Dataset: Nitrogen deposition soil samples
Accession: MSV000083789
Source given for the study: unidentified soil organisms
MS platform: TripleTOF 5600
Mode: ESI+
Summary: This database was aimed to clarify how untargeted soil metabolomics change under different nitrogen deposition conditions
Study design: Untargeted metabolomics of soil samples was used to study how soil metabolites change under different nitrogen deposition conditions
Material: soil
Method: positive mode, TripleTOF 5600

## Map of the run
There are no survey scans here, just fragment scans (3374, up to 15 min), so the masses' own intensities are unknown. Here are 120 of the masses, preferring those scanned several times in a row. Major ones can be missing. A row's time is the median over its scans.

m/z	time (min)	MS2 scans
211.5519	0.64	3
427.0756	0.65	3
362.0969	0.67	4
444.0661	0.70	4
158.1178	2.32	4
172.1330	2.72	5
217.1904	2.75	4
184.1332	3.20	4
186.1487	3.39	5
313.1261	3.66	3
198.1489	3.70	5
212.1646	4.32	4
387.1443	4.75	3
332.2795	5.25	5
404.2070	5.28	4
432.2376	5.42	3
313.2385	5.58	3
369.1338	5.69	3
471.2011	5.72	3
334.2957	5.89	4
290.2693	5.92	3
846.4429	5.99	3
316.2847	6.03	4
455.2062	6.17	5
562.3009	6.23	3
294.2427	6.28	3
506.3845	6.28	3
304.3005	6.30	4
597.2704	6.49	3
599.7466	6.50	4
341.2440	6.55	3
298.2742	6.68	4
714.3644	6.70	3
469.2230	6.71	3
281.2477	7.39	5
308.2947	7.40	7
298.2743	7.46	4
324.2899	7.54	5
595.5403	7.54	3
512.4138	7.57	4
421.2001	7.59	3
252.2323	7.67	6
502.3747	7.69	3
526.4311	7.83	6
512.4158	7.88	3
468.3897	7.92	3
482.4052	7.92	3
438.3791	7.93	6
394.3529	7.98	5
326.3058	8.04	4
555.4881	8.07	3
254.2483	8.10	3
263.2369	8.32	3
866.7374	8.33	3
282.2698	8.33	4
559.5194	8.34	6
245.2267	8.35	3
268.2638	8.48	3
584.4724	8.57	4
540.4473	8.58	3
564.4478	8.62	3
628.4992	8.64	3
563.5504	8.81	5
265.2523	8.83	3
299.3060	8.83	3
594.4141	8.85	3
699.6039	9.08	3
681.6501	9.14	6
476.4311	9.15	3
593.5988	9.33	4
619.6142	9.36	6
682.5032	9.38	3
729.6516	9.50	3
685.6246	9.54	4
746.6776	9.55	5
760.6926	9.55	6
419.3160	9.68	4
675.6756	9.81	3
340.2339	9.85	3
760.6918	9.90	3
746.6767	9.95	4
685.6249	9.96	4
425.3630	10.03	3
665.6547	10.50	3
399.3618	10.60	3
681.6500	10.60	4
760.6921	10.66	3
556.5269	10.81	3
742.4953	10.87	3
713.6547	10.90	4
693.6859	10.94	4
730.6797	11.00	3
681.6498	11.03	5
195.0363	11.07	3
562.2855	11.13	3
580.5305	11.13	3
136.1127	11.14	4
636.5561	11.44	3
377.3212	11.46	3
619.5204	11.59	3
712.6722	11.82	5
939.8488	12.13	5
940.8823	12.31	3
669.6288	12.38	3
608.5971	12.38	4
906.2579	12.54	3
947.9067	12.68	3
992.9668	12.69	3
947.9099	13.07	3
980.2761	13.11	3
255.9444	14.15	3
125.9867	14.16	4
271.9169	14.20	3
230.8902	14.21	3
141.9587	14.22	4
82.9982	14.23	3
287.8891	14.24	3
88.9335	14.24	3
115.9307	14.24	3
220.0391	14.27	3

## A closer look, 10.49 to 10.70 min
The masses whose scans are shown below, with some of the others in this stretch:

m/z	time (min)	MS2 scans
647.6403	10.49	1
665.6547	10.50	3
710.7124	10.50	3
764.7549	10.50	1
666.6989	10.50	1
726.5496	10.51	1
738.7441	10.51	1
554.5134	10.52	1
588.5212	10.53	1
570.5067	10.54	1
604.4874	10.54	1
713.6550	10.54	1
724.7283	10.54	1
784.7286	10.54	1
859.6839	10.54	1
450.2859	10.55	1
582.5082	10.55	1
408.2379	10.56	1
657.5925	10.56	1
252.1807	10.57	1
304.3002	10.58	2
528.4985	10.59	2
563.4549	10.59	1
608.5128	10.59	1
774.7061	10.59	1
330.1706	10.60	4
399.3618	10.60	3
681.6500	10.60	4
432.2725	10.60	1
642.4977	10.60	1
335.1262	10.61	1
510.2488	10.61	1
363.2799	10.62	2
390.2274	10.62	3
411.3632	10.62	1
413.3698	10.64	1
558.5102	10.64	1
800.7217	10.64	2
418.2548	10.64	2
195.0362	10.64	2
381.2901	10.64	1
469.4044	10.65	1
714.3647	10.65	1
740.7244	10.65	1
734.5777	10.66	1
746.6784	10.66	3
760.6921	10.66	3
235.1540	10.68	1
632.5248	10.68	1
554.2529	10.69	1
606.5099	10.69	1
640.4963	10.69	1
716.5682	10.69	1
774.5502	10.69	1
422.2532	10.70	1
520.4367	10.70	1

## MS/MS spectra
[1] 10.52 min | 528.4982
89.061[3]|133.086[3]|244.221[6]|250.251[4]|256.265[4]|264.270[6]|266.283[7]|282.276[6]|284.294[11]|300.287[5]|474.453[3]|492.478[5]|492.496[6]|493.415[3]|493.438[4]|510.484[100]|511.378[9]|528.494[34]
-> Ion C32H66NO4+, likely [M+H]+ of C32H65NO4; structure open. This scan alone may not settle the call.
Assigned peaks:
  250.251 C17H32N+
  264.270 C18H34N+
  266.283 C18H36N+
  284.294 C18H38NO+
  300.287 C18H38NO2+
  492.478 C32H62NO2+
  510.484 C32H64NO3+
  528.494 precursor

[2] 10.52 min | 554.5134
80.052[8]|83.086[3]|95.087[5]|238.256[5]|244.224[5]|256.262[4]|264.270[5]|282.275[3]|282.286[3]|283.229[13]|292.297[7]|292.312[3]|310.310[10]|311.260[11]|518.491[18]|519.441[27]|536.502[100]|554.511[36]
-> Likely the lipid Cer 34:1;O3 (C34H67NO4, [M+H]+).
Assigned peaks:
  95.087 C7H11+
  264.270 C18H34N+
  310.310 C20H40NO+
  311.260 C19H35O3+
  518.491 C34H64NO2+
  536.502 C34H66NO3+
  554.511 precursor

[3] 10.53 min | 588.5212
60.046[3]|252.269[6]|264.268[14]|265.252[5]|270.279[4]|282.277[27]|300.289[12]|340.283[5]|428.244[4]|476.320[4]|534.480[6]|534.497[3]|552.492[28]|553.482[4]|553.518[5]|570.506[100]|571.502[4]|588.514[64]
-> Tentatively the lipid Cer 34:0;O5 (C34H69NO6, [M+H]+).
Assigned peaks:
  252.269 C17H34N+
  264.268 C18H34N+
  265.252 C18H33O+
  270.279 C17H36NO+
  282.277 C18H36NO+
  300.289 C18H38NO2+
  570.506 C34H68NO5+
  588.514 precursor

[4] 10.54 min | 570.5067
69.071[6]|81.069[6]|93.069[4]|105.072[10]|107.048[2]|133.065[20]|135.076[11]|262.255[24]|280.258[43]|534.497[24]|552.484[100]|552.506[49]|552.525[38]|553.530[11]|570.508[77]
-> Best ion formula, uncertain: C34H68NO5+. This scan alone may not settle the call. Some main peaks are unassigned, so the spectrum may be mixed.

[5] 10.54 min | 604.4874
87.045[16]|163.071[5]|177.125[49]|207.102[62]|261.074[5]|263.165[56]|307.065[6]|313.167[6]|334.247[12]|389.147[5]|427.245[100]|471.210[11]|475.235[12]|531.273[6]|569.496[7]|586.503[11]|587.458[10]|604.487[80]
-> Best ion formula, uncertain: C35H67NNaO5+. This ion alone may not settle the call.
Assigned peaks:
  87.045 C4H7O2+
  177.125 C10H18NaO+
  207.102 C12H15O3+
  263.165 C16H23O3+
  604.487 precursor

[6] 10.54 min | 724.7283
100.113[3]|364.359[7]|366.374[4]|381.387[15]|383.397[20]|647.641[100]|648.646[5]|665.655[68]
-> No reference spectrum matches. Candidate ion formulas, none certain: C50H94NO+, score 0.08. Losses from the precursor: C3H9N to 665.655.

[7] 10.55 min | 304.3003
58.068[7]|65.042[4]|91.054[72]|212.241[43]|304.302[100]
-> Ion formula C21H38N+; adduct and structure open. Likely class: Benzene and substituted derivatives. This scan alone may not settle the call.
Assigned peaks:
  91.054 C7H7+
  304.302 precursor

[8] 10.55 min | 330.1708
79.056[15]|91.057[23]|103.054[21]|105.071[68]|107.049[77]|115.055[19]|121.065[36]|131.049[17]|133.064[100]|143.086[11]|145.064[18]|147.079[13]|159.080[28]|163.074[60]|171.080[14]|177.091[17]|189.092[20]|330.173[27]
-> Tentative: 2,2`-{Methylenebis[(4,1-phenylene)oxymethylene]}bis(oxirane) (C19H20O4, [M+NH4]+), c1cc(OCC2CO2)ccc1Cc1ccc(OCC2CO2)cc1, or a close isomer.
Assigned peaks:
  103.054 C8H7+
  107.049 C7H7O+
  115.055 C9H7+
  121.065 C8H9O+
  133.064 C9H9O+
  143.086 C11H11+
  145.064 C10H9O+
  147.079 C10H11O+
  159.080 C11H11O+
  163.074 C10H11O2+
  171.080 C12H11O+
  189.092 C12H13O2+
  330.173 precursor

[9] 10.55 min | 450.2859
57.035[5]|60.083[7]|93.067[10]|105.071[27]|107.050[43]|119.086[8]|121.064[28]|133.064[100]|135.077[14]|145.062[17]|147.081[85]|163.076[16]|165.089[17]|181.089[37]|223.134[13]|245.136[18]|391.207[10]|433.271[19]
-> Ion formula C25H40NO6+; adduct and structure open. Likely class: Benzene and substituted derivatives.
Assigned peaks:
  57.035 C3H5O+
  105.071 C8H9+
  107.050 C7H7O+
  119.086 C9H11+
  121.064 C8H9O+
  133.064 C9H9O+
  147.081 C10H11O+
  163.076 C10H11O2+
  223.134 C13H19O3+

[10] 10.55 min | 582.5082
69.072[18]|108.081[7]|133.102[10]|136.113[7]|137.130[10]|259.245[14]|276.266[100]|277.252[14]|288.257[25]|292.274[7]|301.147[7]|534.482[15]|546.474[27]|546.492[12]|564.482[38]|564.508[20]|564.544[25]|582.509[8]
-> Best ion formula, uncertain: C35H68NO5+. This scan alone may not settle the call.

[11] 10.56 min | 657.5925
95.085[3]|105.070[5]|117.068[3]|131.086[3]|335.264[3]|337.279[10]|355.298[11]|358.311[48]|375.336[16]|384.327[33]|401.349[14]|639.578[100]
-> Ion C42H77N2O3+, likely [M+H]+ of C42H76N2O3; structure open. Likely class: Fatty Acyls.
Assigned peaks:
  105.070 C8H9+
  358.311 C24H40NO+
  375.336 C24H43N2O+
  384.327 C26H42NO+
  401.349 C26H45N2O+
  639.578 C42H75N2O2+

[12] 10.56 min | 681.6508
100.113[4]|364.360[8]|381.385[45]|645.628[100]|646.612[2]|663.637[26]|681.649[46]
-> Ion formula C42H85N2O4+; adduct and structure open.
Assigned peaks:
  100.113 C6H14N+
  364.360 C24H46NO+
  381.385 C24H49N2O+
  645.628 C42H81N2O2+
  663.637 C42H83N2O3+
  681.649 precursor

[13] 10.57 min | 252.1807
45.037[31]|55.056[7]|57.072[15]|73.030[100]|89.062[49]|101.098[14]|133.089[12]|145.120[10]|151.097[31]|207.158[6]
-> Ion formula C11H26NO5+; adduct and structure open. This ion alone may not settle the call. Some main peaks are unassigned, so the spectrum may be mixed.

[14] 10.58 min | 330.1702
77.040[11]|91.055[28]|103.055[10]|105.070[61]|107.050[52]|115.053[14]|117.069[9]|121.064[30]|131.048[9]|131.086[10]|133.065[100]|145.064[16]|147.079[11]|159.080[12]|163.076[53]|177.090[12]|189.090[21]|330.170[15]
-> C19H20O4, [M+NH4]+: 2,2`-{Methylenebis[(4,1-phenylene)oxymethylene]}bis(oxirane) or an isomer (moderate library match). c1cc(OCC2CO2)ccc1Cc1ccc(OCC2CO2)cc1.
Assigned peaks:
  77.040 C6H5+
  91.055 C7H7+
  103.055 C8H7+
  107.050 C7H7O+
  115.053 C9H7+
  117.069 C9H9+
  121.064 C8H9O+
  133.065 C9H9O+
  145.064 C10H9O+
  147.079 C10H11O+
  159.080 C11H11O+
  163.076 C10H11O2+
  189.090 C12H13O2+
  330.170 precursor

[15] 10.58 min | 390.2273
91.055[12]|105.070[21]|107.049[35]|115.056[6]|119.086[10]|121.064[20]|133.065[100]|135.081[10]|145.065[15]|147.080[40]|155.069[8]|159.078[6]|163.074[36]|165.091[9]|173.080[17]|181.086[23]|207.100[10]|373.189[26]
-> Ion formula C22H32NO5+; adduct and structure open.
Assigned peaks:
  91.055 C7H7+
  105.070 C8H9+
  107.049 C7H7O+
  119.086 C9H11+
  121.064 C8H9O+
  133.065 C9H9O+
  135.081 C9H11O+
  145.065 C10H9O+
  147.080 C10H11O+
  155.069 C8H11O3+
  165.091 C10H13O2+
  173.080 C8H13O4+
  181.086 C10H13O3+
  207.100 C12H15O3+

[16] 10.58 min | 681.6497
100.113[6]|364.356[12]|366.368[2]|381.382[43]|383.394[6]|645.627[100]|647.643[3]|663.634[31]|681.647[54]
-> Ion C42H85N2O4+, likely [M+H]+ of C42H84N2O4; structure open.
Assigned peaks:
  100.113 C6H14N+
  364.356 C24H46NO+
  381.382 C24H49N2O+
  645.627 C42H81N2O2+
  663.634 C42H83N2O3+
  681.647 precursor

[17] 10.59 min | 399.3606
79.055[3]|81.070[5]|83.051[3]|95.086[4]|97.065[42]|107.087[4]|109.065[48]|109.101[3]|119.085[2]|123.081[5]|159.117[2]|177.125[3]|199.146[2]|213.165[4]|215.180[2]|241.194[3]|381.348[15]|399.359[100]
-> Tentatively campest-4-en-3-one, CC(C)C(C)CCC(C)C1CCC2C3CCC4=CC(=O)CCC4(C)C3CCC12C (C28H46O, [M+H]+). Likely class: Steroids and steroid derivatives.
Ranked candidates for C28H46O [M+H]+:
  campest-4-en-3-one, CC(C)C(C)CCC(C)C1CCC2C3CCC4=CC(=O)CCC4(C)C3CCC12C 0.69
  CCC(C)CCCC(C)C1CCC2C3CCC4=CC(=O)CCC4(C)C3CCC12C 0.03
  not listed 0.28
Assigned peaks:
  79.055 C6H7+
  81.070 C6H9+
  95.086 C7H11+
  97.065 C6H9O+
  107.087 C8H11+
  109.065 C7H9O+
  109.101 C8H13+
  119.085 C9H11+
  123.081 C8H11O+
  159.117 C12H15+
  213.165 C16H21+
  215.180 C16H23+
  241.194 C18H25+
  381.348 C28H45+
  399.359 precursor

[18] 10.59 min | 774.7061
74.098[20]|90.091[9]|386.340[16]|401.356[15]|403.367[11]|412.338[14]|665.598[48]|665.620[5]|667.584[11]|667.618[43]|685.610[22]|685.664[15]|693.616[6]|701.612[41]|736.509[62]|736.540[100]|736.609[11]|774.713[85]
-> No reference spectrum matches. No formula scored well. Low-mass fragments fit 90.091 C4H12NO+, 74.098 C4H12N+.

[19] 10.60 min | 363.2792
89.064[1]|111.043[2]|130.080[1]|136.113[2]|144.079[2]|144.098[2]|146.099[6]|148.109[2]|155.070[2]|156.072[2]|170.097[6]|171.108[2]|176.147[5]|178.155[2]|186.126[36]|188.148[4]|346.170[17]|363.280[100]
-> Tentatively Bis(2,6-diisopropylphenyl)carbodiimide, CC(C)c1cccc(C(C)C)c1N=C=Nc1c(C(C)C)cccc1C(C)C (C25H34N2, [M+H]+). This scan alone may not settle the call.
Ranked candidates for C25H34N2 [M+H]+:
  Bis(2,6-diisopropylphenyl)carbodiimide, CC(C)c1cccc(C(C)C)c1N=C=Nc1c(C(C)C)cccc1C(C)C 0.63
  N,N'-bis[2,3-di(propan-2-yl)phenyl]methanediimine, CC(C)c1cccc(N=C=Nc2cccc(C(C)C)c2C(C)C)c1C(C)C 0.04
  N,N'-bis[2,4-di(propan-2-yl)phenyl]methanediimine, CC(C)c1ccc(N=C=Nc2ccc(C(C)C)cc2C(C)C)c(C(C)C)c1 0.04
  not listed 0.29
Assigned peaks:
  136.113 C9H14N+
  170.097 C12H12N+
  186.126 C13H16N+
  363.280 precursor

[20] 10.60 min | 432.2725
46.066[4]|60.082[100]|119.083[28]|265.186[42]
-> Best ion formula, uncertain: C25H38NO5+. This ion alone may not settle the call.
Assigned peaks:
  46.066 C2H8N+
  60.082 C3H10N+

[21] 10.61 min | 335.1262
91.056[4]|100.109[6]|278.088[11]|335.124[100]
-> Best ion formula, uncertain: C19H20NaO4+.

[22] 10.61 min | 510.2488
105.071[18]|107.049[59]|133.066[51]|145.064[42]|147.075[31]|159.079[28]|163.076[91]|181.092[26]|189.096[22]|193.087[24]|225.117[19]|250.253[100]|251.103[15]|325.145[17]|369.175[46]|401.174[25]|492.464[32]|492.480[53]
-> Ion formula C29H36NO7+; adduct and structure open. This ion alone may not settle the call.
Assigned peaks:
  105.071 C8H9+
  107.049 C7H7O+
  133.066 C9H9O+
  145.064 C10H9O+
  159.079 C11H11O+
  163.076 C10H11O2+
  193.087 C11H13O3+
  325.145 C20H21O4+
  401.174 C26H25O4+

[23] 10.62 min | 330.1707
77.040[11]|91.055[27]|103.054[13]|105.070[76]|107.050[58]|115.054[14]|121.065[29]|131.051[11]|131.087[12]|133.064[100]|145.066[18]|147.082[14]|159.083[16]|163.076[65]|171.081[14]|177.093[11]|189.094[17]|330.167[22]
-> [M+NH4]+ of C19H20O4. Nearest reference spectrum 2,2`-{Methylenebis[(4,1-phenylene)oxymethylene]}bis(oxirane), c1cc(OCC2CO2)ccc1Cc1ccc(OCC2CO2)cc1; the fit is partial, so an isomer is as likely.
Assigned peaks:
  77.040 C6H5+
  91.055 C7H7+
  103.054 C8H7+
  107.050 C7H7O+
  115.054 C9H7+
  121.065 C8H9O+
  133.064 C9H9O+
  145.066 C10H9O+
  147.082 C10H11O+
  163.076 C10H11O2+
  171.081 C12H11O+
  330.167 precursor

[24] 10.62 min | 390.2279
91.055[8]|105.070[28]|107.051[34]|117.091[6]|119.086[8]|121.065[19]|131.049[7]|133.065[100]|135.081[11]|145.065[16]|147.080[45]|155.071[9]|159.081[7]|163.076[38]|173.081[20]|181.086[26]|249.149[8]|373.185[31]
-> Ion formula C22H32NO5+; adduct and structure open.
Assigned peaks:
  91.055 C7H7+
  105.070 C8H9+
  107.051 C7H7O+
  117.091 C6H13O2+
  119.086 C9H11+
  121.065 C8H9O+
  131.049 C9H7O+
  133.065 C9H9O+
  135.081 C9H11O+
  145.065 C10H9O+
  147.080 C10H11O+
  155.071 C8H11O3+
  159.081 C11H11O+
  163.076 C10H11O2+
  173.081 C8H13O4+
  181.086 C10H13O3+
  249.149 C15H21O3+

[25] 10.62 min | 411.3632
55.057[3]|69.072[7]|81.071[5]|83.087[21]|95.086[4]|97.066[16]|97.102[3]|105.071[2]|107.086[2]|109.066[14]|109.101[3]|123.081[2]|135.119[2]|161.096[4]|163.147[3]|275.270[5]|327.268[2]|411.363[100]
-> Tentatively Stigmasta-4,22-dien-3-one, CCC(C=CC(C)C1CCC2C3CCC4=CC(=O)CCC4(C)C3CCC12C)C(C)C (C29H46O, [M+H]+). Likely class: Steroids and steroid derivatives.
Ranked candidates for C29H46O [M+H]+:
  Stigmasta-4,22-dien-3-one, CCC(C=CC(C)C1CCC2C3CCC4=CC(=O)CCC4(C)C3CCC12C)C(C)C 0.53
  not listed 0.47
Assigned peaks:
  81.071 C6H9+
  83.087 C6H11+
  95.086 C7H11+
  97.066 C6H9O+
  97.102 C7H13+
  105.071 C8H9+
  107.086 C8H11+
  109.066 C7H9O+
  109.101 C8H13+
  123.081 C8H11O+
  161.096 C11H13O+
  163.147 C12H19+
  327.268 C23H35O+
  411.363 precursor

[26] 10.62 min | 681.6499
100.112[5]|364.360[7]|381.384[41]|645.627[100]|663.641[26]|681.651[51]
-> Ion C42H85N2O4+, likely [M+H]+ of C42H84N2O4; structure open. Likely class: Fatty Acyls.
Assigned peaks:
  100.112 C6H14N+
  364.360 C24H46NO+
  381.384 C24H49N2O+
  645.627 C42H81N2O2+
  663.641 C42H83N2O3+
  681.651 precursor

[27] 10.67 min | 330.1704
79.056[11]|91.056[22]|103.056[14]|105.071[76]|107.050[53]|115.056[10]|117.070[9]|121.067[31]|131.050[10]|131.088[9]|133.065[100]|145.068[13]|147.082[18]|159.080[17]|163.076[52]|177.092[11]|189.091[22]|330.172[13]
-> Formula C19H20O4, ion [M+NH4]+. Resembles 2,2`-{Methylenebis[(4,1-phenylene)oxymethylene]}bis(oxirane) (O1CC1COc1ccc(Cc2ccc(OCC3CO3)cc2)cc1) but not peak for peak; possibly an isomer.
Assigned peaks:
  107.050 C7H7O+
  117.070 C9H9+
  133.065 C9H9O+
  147.082 C10H11O+
  159.080 C11H11O+
  163.076 C10H11O2+
  189.091 C12H13O2+
  330.172 precursor

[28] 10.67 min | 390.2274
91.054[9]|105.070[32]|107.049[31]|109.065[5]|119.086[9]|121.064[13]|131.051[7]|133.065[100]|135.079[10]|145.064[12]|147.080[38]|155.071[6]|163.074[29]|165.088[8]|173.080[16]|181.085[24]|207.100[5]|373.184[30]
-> Ion formula C22H32NO5+; adduct and structure open.
Assigned peaks:
  91.054 C7H7+
  105.070 C8H9+
  107.049 C7H7O+
  109.065 C7H9O+
  119.086 C9H11+
  121.064 C8H9O+
  131.051 C9H7O+
  133.065 C9H9O+
  135.079 C9H11O+
  145.064 C10H9O+
  147.080 C10H11O+
  155.071 C8H11O3+
  163.074 C10H11O2+
  173.080 C8H13O4+
  181.085 C10H13O3+
  207.100 C12H15O3+

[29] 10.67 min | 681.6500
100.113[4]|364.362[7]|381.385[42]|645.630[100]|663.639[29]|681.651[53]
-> Ion C42H85N2O4+, likely [M+H]+ of C42H84N2O4; structure open. Likely class: Fatty Acyls.
Assigned peaks:
  100.113 C6H14N+
  381.385 C24H49N2O+
  645.630 C42H81N2O2+
  663.639 C42H83N2O3+
  681.651 precursor

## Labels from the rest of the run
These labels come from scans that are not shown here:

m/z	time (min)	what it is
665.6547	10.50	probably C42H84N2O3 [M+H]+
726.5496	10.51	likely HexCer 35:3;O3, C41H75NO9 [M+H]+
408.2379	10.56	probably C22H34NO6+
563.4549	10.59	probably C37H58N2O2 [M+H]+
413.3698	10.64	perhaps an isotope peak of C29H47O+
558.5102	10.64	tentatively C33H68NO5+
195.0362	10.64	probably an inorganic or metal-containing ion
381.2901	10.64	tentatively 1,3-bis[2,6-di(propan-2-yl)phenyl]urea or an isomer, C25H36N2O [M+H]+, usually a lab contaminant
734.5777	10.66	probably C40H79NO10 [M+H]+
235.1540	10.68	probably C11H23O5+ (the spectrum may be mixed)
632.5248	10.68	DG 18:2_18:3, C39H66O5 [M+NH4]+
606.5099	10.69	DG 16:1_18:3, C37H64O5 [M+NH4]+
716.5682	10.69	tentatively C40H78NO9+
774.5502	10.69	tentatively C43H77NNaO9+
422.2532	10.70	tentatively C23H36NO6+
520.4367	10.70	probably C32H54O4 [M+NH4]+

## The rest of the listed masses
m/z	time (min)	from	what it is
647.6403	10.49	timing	probably [M+H-H2O]+ of the molecule that gives 665.6547 (C42H84N2O3)
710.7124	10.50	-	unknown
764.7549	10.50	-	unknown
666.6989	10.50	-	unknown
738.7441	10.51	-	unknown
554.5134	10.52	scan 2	likely Cer 34:1;O3, C34H67NO4 [M+H]+
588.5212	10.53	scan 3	tentatively Cer 34:0;O5, C34H69NO6 [M+H]+
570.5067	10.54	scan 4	tentatively C34H68NO5+ (the spectrum may be mixed)
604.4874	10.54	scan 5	tentatively C35H67NNaO5+
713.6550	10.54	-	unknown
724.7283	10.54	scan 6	unknown
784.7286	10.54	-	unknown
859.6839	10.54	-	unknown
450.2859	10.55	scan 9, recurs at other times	C25H40NO6+ (perhaps background, or a peak's tail)
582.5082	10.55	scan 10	tentatively C35H68NO5+
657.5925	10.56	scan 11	probably C42H76N2O3 [M+H]+
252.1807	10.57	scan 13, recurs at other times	probably C11H26NO5+ (the spectrum may be mixed) (perhaps background, or a peak's tail)
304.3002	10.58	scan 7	probably C21H38N+
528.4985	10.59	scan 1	probably C32H65NO4 [M+H]+
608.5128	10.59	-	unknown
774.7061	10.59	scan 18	unknown
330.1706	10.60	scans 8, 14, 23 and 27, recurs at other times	tentatively 2,2`-{Methylenebis[(4,1-phenylene)oxymethylene]}bis(oxirane) or an isomer, C19H20O4 [M+NH4]+, usually a lab contaminant (perhaps background, or a peak's tail)
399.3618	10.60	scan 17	tentatively campest-4-en-3-one, C28H46O [M+H]+
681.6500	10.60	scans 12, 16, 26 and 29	probably C42H84N2O4 [M+H]+
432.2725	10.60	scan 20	tentatively C25H38NO5+
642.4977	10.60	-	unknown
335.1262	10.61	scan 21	tentatively C19H20NaO4+
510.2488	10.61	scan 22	probably C29H36NO7+
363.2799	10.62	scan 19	tentatively Bis(2,6-diisopropylphenyl)carbodiimide, C25H34N2 [M+H]+, usually a lab contaminant
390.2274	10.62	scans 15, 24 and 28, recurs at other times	C22H32NO5+ (perhaps background, or a peak's tail)
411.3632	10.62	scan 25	tentatively Stigmasta-4,22-dien-3-one, C29H46O [M+H]+
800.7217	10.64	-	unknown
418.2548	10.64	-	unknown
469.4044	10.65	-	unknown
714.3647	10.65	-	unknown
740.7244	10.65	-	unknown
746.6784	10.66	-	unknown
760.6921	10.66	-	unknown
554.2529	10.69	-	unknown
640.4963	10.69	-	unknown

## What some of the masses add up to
- At 10.50 min, 2 masses probably come from one molecule, C42H84N2O3: 665.6547 [M+H]+ and 647.6403 [M+H-H2O]+.